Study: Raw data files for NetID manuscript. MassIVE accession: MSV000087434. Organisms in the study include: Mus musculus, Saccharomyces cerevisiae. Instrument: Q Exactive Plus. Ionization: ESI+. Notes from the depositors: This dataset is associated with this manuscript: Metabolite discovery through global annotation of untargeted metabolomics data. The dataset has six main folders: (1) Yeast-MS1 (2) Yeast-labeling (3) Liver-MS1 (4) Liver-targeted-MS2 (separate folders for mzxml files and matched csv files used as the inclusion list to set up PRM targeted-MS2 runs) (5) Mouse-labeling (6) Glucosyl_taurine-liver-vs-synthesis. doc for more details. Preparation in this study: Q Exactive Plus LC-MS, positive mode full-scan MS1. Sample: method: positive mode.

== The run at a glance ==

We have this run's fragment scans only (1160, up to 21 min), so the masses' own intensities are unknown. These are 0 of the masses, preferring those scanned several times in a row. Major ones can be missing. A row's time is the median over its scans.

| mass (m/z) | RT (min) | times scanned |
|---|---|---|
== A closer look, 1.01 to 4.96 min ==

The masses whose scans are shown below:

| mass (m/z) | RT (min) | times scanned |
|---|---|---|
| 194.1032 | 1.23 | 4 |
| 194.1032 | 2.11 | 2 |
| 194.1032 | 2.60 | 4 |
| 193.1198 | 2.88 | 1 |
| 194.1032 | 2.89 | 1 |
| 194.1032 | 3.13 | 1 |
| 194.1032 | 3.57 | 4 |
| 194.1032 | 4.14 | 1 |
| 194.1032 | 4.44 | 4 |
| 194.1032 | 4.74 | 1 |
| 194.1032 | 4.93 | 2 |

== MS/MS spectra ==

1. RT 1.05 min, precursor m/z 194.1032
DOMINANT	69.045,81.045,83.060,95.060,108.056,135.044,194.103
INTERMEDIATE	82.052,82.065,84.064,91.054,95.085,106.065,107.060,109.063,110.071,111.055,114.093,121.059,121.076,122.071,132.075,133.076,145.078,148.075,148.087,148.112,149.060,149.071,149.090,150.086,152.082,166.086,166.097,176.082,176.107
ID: Best ion formula, uncertain: C8H12N5O+. This spectrum alone may not be enough to confirm it. Confidence 0.52.
Peak assignments: 69.045 = C3H5N2+ | 81.045 = C4H5N2+ | 82.065 = C5H8N+ | 83.060 = C4H7N2+ | 95.060 = C5H7N2+ (C3H5N3O lost) | 107.060 = C6H7N2+ (C2H5N3O lost) | 108.056 = C5H6N3+ (C3H6N2O lost) | 110.071 = C5H8N3+ (C3H4N2O lost) | 111.055 = C5H7N2O+ (C3H5N3 lost) | 121.076 = C7H9N2+ (CH3N3O lost) | 122.071 = C6H8N3+ (C2H4N2O lost) | 152.082 = C7H10N3O+ (CH2N2 lost) | 194.103 = C8H12N5O+ precursor

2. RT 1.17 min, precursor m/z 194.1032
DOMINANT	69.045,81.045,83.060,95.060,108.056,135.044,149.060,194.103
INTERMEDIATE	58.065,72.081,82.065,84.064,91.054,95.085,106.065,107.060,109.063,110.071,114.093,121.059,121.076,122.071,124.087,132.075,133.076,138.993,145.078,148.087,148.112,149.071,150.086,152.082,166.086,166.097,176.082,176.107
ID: Best ion formula, uncertain: C8H12N5O+. This spectrum alone may not be enough to confirm it. Confidence 0.57.
Peak assignments: 58.065 = C3H8N+ | 69.045 = C3H5N2+ | 72.081 = C4H10N+ | 81.045 = C4H5N2+ | 82.065 = C5H8N+ | 83.060 = C4H7N2+ | 95.060 = C5H7N2+ (C3H5N3O lost) | 107.060 = C6H7N2+ (C2H5N3O lost) | 108.056 = C5H6N3+ (C3H6N2O lost) | 110.071 = C5H8N3+ (C3H4N2O lost) | 121.076 = C7H9N2+ (CH3N3O lost) | 122.071 = C6H8N3+ (C2H4N2O lost) | 124.087 = C6H10N3+ (C2H2N2O lost) | 152.082 = C7H10N3O+ (CH2N2 lost) | 194.103 = C8H12N5O+ precursor

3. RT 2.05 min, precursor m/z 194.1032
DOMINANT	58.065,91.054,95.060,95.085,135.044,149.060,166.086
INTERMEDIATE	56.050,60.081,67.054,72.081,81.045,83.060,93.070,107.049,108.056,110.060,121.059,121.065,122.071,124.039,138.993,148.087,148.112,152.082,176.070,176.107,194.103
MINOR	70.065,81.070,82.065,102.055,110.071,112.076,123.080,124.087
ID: Best ion formula, uncertain: C8H12N5O+. This spectrum alone may not be enough to confirm it. Confidence 0.56.
Peak assignments: 56.050 = C3H6N+ | 58.065 = C3H8N+ | 67.054 = C5H7+ | 70.065 = C4H8N+ | 72.081 = C4H10N+ | 81.045 = C4H5N2+ | 82.065 = C5H8N+ | 83.060 = C4H7N2+ | 95.060 = C5H7N2+ (C3H5N3O lost) | 108.056 = C5H6N3+ (C3H6N2O lost) | 110.060 = C6H8NO+ (C2H4N4 lost) | 110.071 = C5H8N3+ (C3H4N2O lost) | 112.076 = C6H10NO+ (C2H2N4 lost) | 122.071 = C6H8N3+ (C2H4N2O lost) | 124.087 = C6H10N3+ (C2H2N2O lost) | 152.082 = C7H10N3O+ (CH2N2 lost) | 194.103 = C8H12N5O+ precursor

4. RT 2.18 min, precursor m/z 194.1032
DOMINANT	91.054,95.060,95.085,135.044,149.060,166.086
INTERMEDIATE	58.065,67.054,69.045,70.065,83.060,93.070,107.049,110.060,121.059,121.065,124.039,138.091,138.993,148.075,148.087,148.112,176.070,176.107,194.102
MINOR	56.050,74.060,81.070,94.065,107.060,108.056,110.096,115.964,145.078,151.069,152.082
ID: Best ion formula, uncertain: C8H12N5O+. This spectrum alone may not be enough to confirm it. Confidence 0.57.
Peak assignments: 56.050 = C3H6N+ | 58.065 = C3H8N+ | 67.054 = C5H7+ | 69.045 = C3H5N2+ | 70.065 = C4H8N+ | 74.060 = C3H8NO+ | 83.060 = C4H7N2+ | 94.065 = C6H8N+ | 95.060 = C5H7N2+ (C3H5N3O lost) | 107.060 = C6H7N2+ (C2H5N3O lost) | 108.056 = C5H6N3+ (C3H6N2O lost) | 110.060 = C6H8NO+ (C2H4N4 lost) | 152.082 = C7H10N3O+ (CH2N2 lost) | 194.102 = C8H12N5O+ precursor

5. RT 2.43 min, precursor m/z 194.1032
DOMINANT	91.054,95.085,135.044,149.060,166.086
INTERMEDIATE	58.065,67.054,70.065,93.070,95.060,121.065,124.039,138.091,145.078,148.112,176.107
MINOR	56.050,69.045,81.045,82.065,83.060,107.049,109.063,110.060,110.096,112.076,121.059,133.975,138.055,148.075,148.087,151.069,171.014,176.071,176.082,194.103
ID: Best ion formula, uncertain: C8H12N5O+. This spectrum alone may not be enough to confirm it. Confidence 0.55.
Peak assignments: 56.050 = C3H6N+ | 58.065 = C3H8N+ | 67.054 = C5H7+ | 69.045 = C3H5N2+ | 70.065 = C4H8N+ | 81.045 = C4H5N2+ | 82.065 = C5H8N+ | 83.060 = C4H7N2+ | 95.060 = C5H7N2+ (C3H5N3O lost) | 110.060 = C6H8NO+ (C2H4N4 lost) | 112.076 = C6H10NO+ (C2H2N4 lost) | 194.103 = C8H12N5O+ precursor

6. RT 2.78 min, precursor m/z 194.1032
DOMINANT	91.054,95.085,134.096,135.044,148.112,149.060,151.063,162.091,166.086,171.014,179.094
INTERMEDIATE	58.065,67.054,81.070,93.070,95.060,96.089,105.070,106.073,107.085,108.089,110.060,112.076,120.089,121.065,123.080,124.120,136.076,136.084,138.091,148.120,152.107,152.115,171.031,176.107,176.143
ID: Best ion formula, uncertain: C8H12N5O+. This spectrum alone may not be enough to confirm it.

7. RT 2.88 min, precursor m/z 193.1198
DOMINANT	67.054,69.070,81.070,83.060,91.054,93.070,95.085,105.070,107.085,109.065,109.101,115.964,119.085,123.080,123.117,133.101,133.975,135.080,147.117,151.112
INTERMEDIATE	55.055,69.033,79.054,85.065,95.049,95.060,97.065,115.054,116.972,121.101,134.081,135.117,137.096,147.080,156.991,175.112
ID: Best ion formula, uncertain: C10H18NaO2+. This spectrum alone may not be enough to confirm it. Confidence 0.66.
Ranked candidates for C10H18O2 [M+Na]+: Sobrerol, CC1=CCC(C(C)(C)O)CC1O (0.29) | 2-exo-hydroxy-1,8-cineole, CC1(C)OC2(C)CCC1CC2O (0.04) | not listed (0.67)
Peak assignments: 55.055 = C4H7+ | 67.054 = C5H7+ | 69.033 = C4H5O+ | 69.070 = C5H9+ | 79.054 = C6H7+ | 81.070 = C6H9+ | 85.065 = C5H9O+ | 91.054 = C7H7+ | 93.070 = C7H9+ | 95.049 = C6H7O+ | 95.085 = C7H11+ (C3H7NaO2 lost) | 97.065 = C6H9O+ (C4H9NaO lost) | 105.070 = C8H9+ | 107.085 = C8H11+ | 109.065 = C7H9O+ | 109.101 = C8H13+ (C2H5NaO2 lost) | 119.085 = C9H11+ | 121.101 = C9H13+ | 123.080 = C8H11O+ | 123.117 = C9H15+ (CH3NaO2 lost) | 133.101 = C10H13+ | 135.117 = C10H15+ | 137.096 = C9H13O+ | 151.112 = C10H15O+

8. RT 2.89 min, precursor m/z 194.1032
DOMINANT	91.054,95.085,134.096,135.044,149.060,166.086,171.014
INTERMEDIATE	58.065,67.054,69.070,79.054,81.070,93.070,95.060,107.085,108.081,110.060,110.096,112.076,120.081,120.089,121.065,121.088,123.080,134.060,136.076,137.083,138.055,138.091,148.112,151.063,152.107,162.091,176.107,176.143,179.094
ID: Best ion formula, uncertain: C8H12N5O+. This spectrum alone may not be enough to confirm it. Confidence 0.58.
Peak assignments: 58.065 = C3H8N+ | 67.054 = C5H7+ | 69.070 = C5H9+ | 95.060 = C5H7N2+ (C3H5N3O lost) | 110.060 = C6H8NO+ (C2H4N4 lost) | 112.076 = C6H10NO+ (C2H2N4 lost) | 151.063 = C6H7N4O+ (C2H5N lost)

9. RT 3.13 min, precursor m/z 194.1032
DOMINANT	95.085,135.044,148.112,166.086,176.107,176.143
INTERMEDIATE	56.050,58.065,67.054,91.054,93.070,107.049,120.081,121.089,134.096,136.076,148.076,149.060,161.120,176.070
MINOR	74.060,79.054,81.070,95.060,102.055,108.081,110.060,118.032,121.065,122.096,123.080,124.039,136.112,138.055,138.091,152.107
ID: Best ion formula, uncertain: C8H12N5O+. This spectrum alone may not be enough to confirm it. Confidence 0.62.
Peak assignments: 56.050 = C3H6N+ | 58.065 = C3H8N+ | 67.054 = C5H7+ | 74.060 = C3H8NO+ | 95.060 = C5H7N2+ (C3H5N3O lost) | 110.060 = C6H8NO+ (C2H4N4 lost)

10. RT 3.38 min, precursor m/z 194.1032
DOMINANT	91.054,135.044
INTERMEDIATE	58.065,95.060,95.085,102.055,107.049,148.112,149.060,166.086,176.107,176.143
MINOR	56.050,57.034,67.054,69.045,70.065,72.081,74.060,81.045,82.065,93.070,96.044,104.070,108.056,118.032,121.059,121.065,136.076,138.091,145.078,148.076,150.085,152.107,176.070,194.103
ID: Best ion formula, uncertain: C8H12N5O+. This spectrum alone may not be enough to confirm it. Confidence 0.64.
Peak assignments: 56.050 = C3H6N+ | 57.034 = C3H5O+ | 58.065 = C3H8N+ | 67.054 = C5H7+ | 69.045 = C3H5N2+ | 70.065 = C4H8N+ | 72.081 = C4H10N+ | 74.060 = C3H8NO+ | 81.045 = C4H5N2+ | 82.065 = C5H8N+ | 95.060 = C5H7N2+ (C3H5N3O lost) | 96.044 = C5H6NO+ (C3H6N4 lost) | 108.056 = C5H6N3+ (C3H6N2O lost) | 194.103 = C8H12N5O+ precursor

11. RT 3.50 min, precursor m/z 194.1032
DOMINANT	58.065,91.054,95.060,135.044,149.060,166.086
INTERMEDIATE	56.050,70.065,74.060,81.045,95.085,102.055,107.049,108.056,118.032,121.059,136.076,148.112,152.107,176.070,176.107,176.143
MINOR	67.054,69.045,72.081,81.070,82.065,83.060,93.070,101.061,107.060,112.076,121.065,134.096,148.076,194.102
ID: Best ion formula, uncertain: C8H12N5O+. This spectrum alone may not be enough to confirm it. Confidence 0.63.
Peak assignments: 56.050 = C3H6N+ | 58.065 = C3H8N+ | 67.054 = C5H7+ | 69.045 = C3H5N2+ | 70.065 = C4H8N+ | 72.081 = C4H10N+ | 74.060 = C3H8NO+ | 81.045 = C4H5N2+ | 82.065 = C5H8N+ | 83.060 = C4H7N2+ | 95.060 = C5H7N2+ (C3H5N3O lost) | 107.060 = C6H7N2+ (C2H5N3O lost) | 108.056 = C5H6N3+ (C3H6N2O lost) | 112.076 = C6H10NO+ (C2H2N4 lost) | 194.102 = C8H12N5O+ precursor

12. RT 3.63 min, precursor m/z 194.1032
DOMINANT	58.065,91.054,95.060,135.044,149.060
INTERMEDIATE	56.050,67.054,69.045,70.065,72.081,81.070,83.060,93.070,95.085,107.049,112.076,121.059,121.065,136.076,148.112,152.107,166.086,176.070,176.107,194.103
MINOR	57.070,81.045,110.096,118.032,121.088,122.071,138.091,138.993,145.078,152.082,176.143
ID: Best ion formula, uncertain: C8H12N5O+. This spectrum alone may not be enough to confirm it. Confidence 0.52.
Peak assignments: 56.050 = C3H6N+ | 57.070 = C4H9+ | 58.065 = C3H8N+ | 67.054 = C5H7+ | 69.045 = C3H5N2+ | 70.065 = C4H8N+ | 72.081 = C4H10N+ | 81.045 = C4H5N2+ | 83.060 = C4H7N2+ | 95.060 = C5H7N2+ (C3H5N3O lost) | 112.076 = C6H10NO+ (C2H2N4 lost) | 122.071 = C6H8N3+ (C2H4N2O lost) | 152.082 = C7H10N3O+ (CH2N2 lost) | 194.103 = C8H12N5O+ precursor

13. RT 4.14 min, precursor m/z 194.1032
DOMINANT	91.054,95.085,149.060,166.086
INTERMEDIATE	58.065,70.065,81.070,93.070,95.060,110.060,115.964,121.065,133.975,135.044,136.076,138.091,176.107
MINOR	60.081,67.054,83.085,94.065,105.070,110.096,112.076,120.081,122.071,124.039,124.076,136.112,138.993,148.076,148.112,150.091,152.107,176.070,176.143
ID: Best ion formula, uncertain: C8H12N5O+. This spectrum alone may not be enough to confirm it. Confidence 0.59.
Peak assignments: 58.065 = C3H8N+ | 67.054 = C5H7+ | 70.065 = C4H8N+ | 94.065 = C6H8N+ | 95.060 = C5H7N2+ (C3H5N3O lost) | 110.060 = C6H8NO+ (C2H4N4 lost) | 112.076 = C6H10NO+ (C2H2N4 lost) | 122.071 = C6H8N3+ (C2H4N2O lost)

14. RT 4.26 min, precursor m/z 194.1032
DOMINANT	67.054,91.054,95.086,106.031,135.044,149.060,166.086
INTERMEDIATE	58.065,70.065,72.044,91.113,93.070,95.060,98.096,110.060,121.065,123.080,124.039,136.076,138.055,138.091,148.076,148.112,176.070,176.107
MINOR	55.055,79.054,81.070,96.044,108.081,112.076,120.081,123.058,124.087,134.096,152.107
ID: Best ion formula, uncertain: C8H12N5O+. This spectrum alone may not be enough to confirm it. Confidence 0.57.
Peak assignments: 55.055 = C4H7+ | 58.065 = C3H8N+ | 67.054 = C5H7+ | 70.065 = C4H8N+ | 72.044 = C3H6NO+ | 95.060 = C5H7N2+ (C3H5N3O lost) | 96.044 = C5H6NO+ (C3H6N4 lost) | 98.096 = C6H12N+ (C2N4O lost) | 110.060 = C6H8NO+ (C2H4N4 lost) | 112.076 = C6H10NO+ (C2H2N4 lost) | 124.087 = C6H10N3+ (C2H2N2O lost)

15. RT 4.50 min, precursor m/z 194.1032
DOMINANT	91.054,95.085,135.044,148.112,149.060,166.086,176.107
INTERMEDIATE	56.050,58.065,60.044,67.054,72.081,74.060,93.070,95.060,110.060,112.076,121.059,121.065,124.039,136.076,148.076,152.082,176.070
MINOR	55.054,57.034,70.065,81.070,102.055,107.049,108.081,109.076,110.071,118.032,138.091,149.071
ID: Best ion formula, uncertain: C8H12N5O+. This spectrum alone may not be enough to confirm it. Confidence 0.61.
Peak assignments: 55.054 = C4H7+ | 56.050 = C3H6N+ | 57.034 = C3H5O+ | 58.065 = C3H8N+ | 60.044 = C2H6NO+ | 67.054 = C5H7+ | 70.065 = C4H8N+ | 72.081 = C4H10N+ | 74.060 = C3H8NO+ | 95.060 = C5H7N2+ (C3H5N3O lost) | 109.076 = C6H9N2+ (C2H3N3O lost) | 110.060 = C6H8NO+ (C2H4N4 lost) | 110.071 = C5H8N3+ (C3H4N2O lost) | 112.076 = C6H10NO+ (C2H2N4 lost) | 152.082 = C7H10N3O+ (CH2N2 lost)

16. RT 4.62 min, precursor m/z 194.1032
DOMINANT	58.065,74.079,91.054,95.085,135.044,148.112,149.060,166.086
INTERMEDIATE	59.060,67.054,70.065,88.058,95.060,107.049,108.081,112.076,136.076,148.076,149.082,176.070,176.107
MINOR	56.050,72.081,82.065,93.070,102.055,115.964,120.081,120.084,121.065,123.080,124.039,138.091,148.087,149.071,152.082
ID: Best ion formula, uncertain: C8H12N5O+. This spectrum alone may not be enough to confirm it. Confidence 0.56.
Peak assignments: 56.050 = C3H6N+ | 58.065 = C3H8N+ | 59.060 = C2H7N2+ | 67.054 = C5H7+ | 70.065 = C4H8N+ | 72.081 = C4H10N+ | 82.065 = C5H8N+ | 95.060 = C5H7N2+ (C3H5N3O lost) | 112.076 = C6H10NO+ (C2H2N4 lost) | 149.082 = C7H9N4+ (CH3NO lost) | 152.082 = C7H10N3O+ (CH2N2 lost)

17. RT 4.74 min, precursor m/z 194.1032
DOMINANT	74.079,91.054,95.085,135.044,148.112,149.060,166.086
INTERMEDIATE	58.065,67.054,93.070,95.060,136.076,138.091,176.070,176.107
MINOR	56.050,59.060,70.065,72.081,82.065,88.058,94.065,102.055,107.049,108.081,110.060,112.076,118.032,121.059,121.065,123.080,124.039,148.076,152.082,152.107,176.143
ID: Best ion formula, uncertain: C8H12N5O+. This spectrum alone may not be enough to confirm it. Confidence 0.56.
Peak assignments: 56.050 = C3H6N+ | 58.065 = C3H8N+ | 59.060 = C2H7N2+ | 67.054 = C5H7+ | 70.065 = C4H8N+ | 72.081 = C4H10N+ | 82.065 = C5H8N+ | 94.065 = C6H8N+ | 95.060 = C5H7N2+ (C3H5N3O lost) | 110.060 = C6H8NO+ (C2H4N4 lost) | 112.076 = C6H10NO+ (C2H2N4 lost) | 152.082 = C7H10N3O+ (CH2N2 lost)

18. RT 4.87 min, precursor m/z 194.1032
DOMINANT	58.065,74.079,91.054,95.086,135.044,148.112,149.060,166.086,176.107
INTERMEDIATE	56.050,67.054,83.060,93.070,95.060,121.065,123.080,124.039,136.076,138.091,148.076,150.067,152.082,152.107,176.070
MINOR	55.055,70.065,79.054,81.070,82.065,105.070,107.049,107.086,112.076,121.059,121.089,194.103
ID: Best ion formula, uncertain: C8H12N5O+. This spectrum alone may not be enough to confirm it. Confidence 0.62.
Peak assignments: 55.055 = C4H7+ | 56.050 = C3H6N+ | 58.065 = C3H8N+ | 67.054 = C5H7+ | 70.065 = C4H8N+ | 82.065 = C5H8N+ | 83.060 = C4H7N2+ | 95.060 = C5H7N2+ (C3H5N3O lost) | 112.076 = C6H10NO+ (C2H2N4 lost) | 150.067 = C7H8N3O+ (CH4N2 lost) | 152.082 = C7H10N3O+ (CH2N2 lost) | 194.103 = C8H12N5O+ precursor

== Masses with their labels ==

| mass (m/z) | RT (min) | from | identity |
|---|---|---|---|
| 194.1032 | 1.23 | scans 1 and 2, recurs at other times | tentatively C8H12N5O+ (perhaps background, or a peak's tail) |
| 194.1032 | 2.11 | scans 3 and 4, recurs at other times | tentatively C8H12N5O+ (perhaps background, or a peak's tail) |
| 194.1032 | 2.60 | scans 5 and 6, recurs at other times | tentatively C8H12N5O+ (perhaps background, or a peak's tail) |
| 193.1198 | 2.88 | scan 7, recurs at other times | tentatively C10H18NaO2+ (perhaps background, or a peak's tail) |
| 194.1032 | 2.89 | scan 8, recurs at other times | tentatively C8H12N5O+ (perhaps background, or a peak's tail) |
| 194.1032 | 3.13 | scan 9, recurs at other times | tentatively C8H12N5O+ (perhaps background, or a peak's tail) |
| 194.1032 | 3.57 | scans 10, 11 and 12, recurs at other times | tentatively C8H12N5O+ (perhaps background, or a peak's tail) |
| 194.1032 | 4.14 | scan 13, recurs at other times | tentatively C8H12N5O+ (perhaps background, or a peak's tail) |
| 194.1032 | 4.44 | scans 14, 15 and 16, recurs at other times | tentatively C8H12N5O+ (perhaps background, or a peak's tail) |
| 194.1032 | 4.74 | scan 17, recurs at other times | tentatively C8H12N5O+ (perhaps background, or a peak's tail) |
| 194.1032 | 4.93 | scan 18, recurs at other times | tentatively C8H12N5O+ (perhaps background, or a peak's tail) |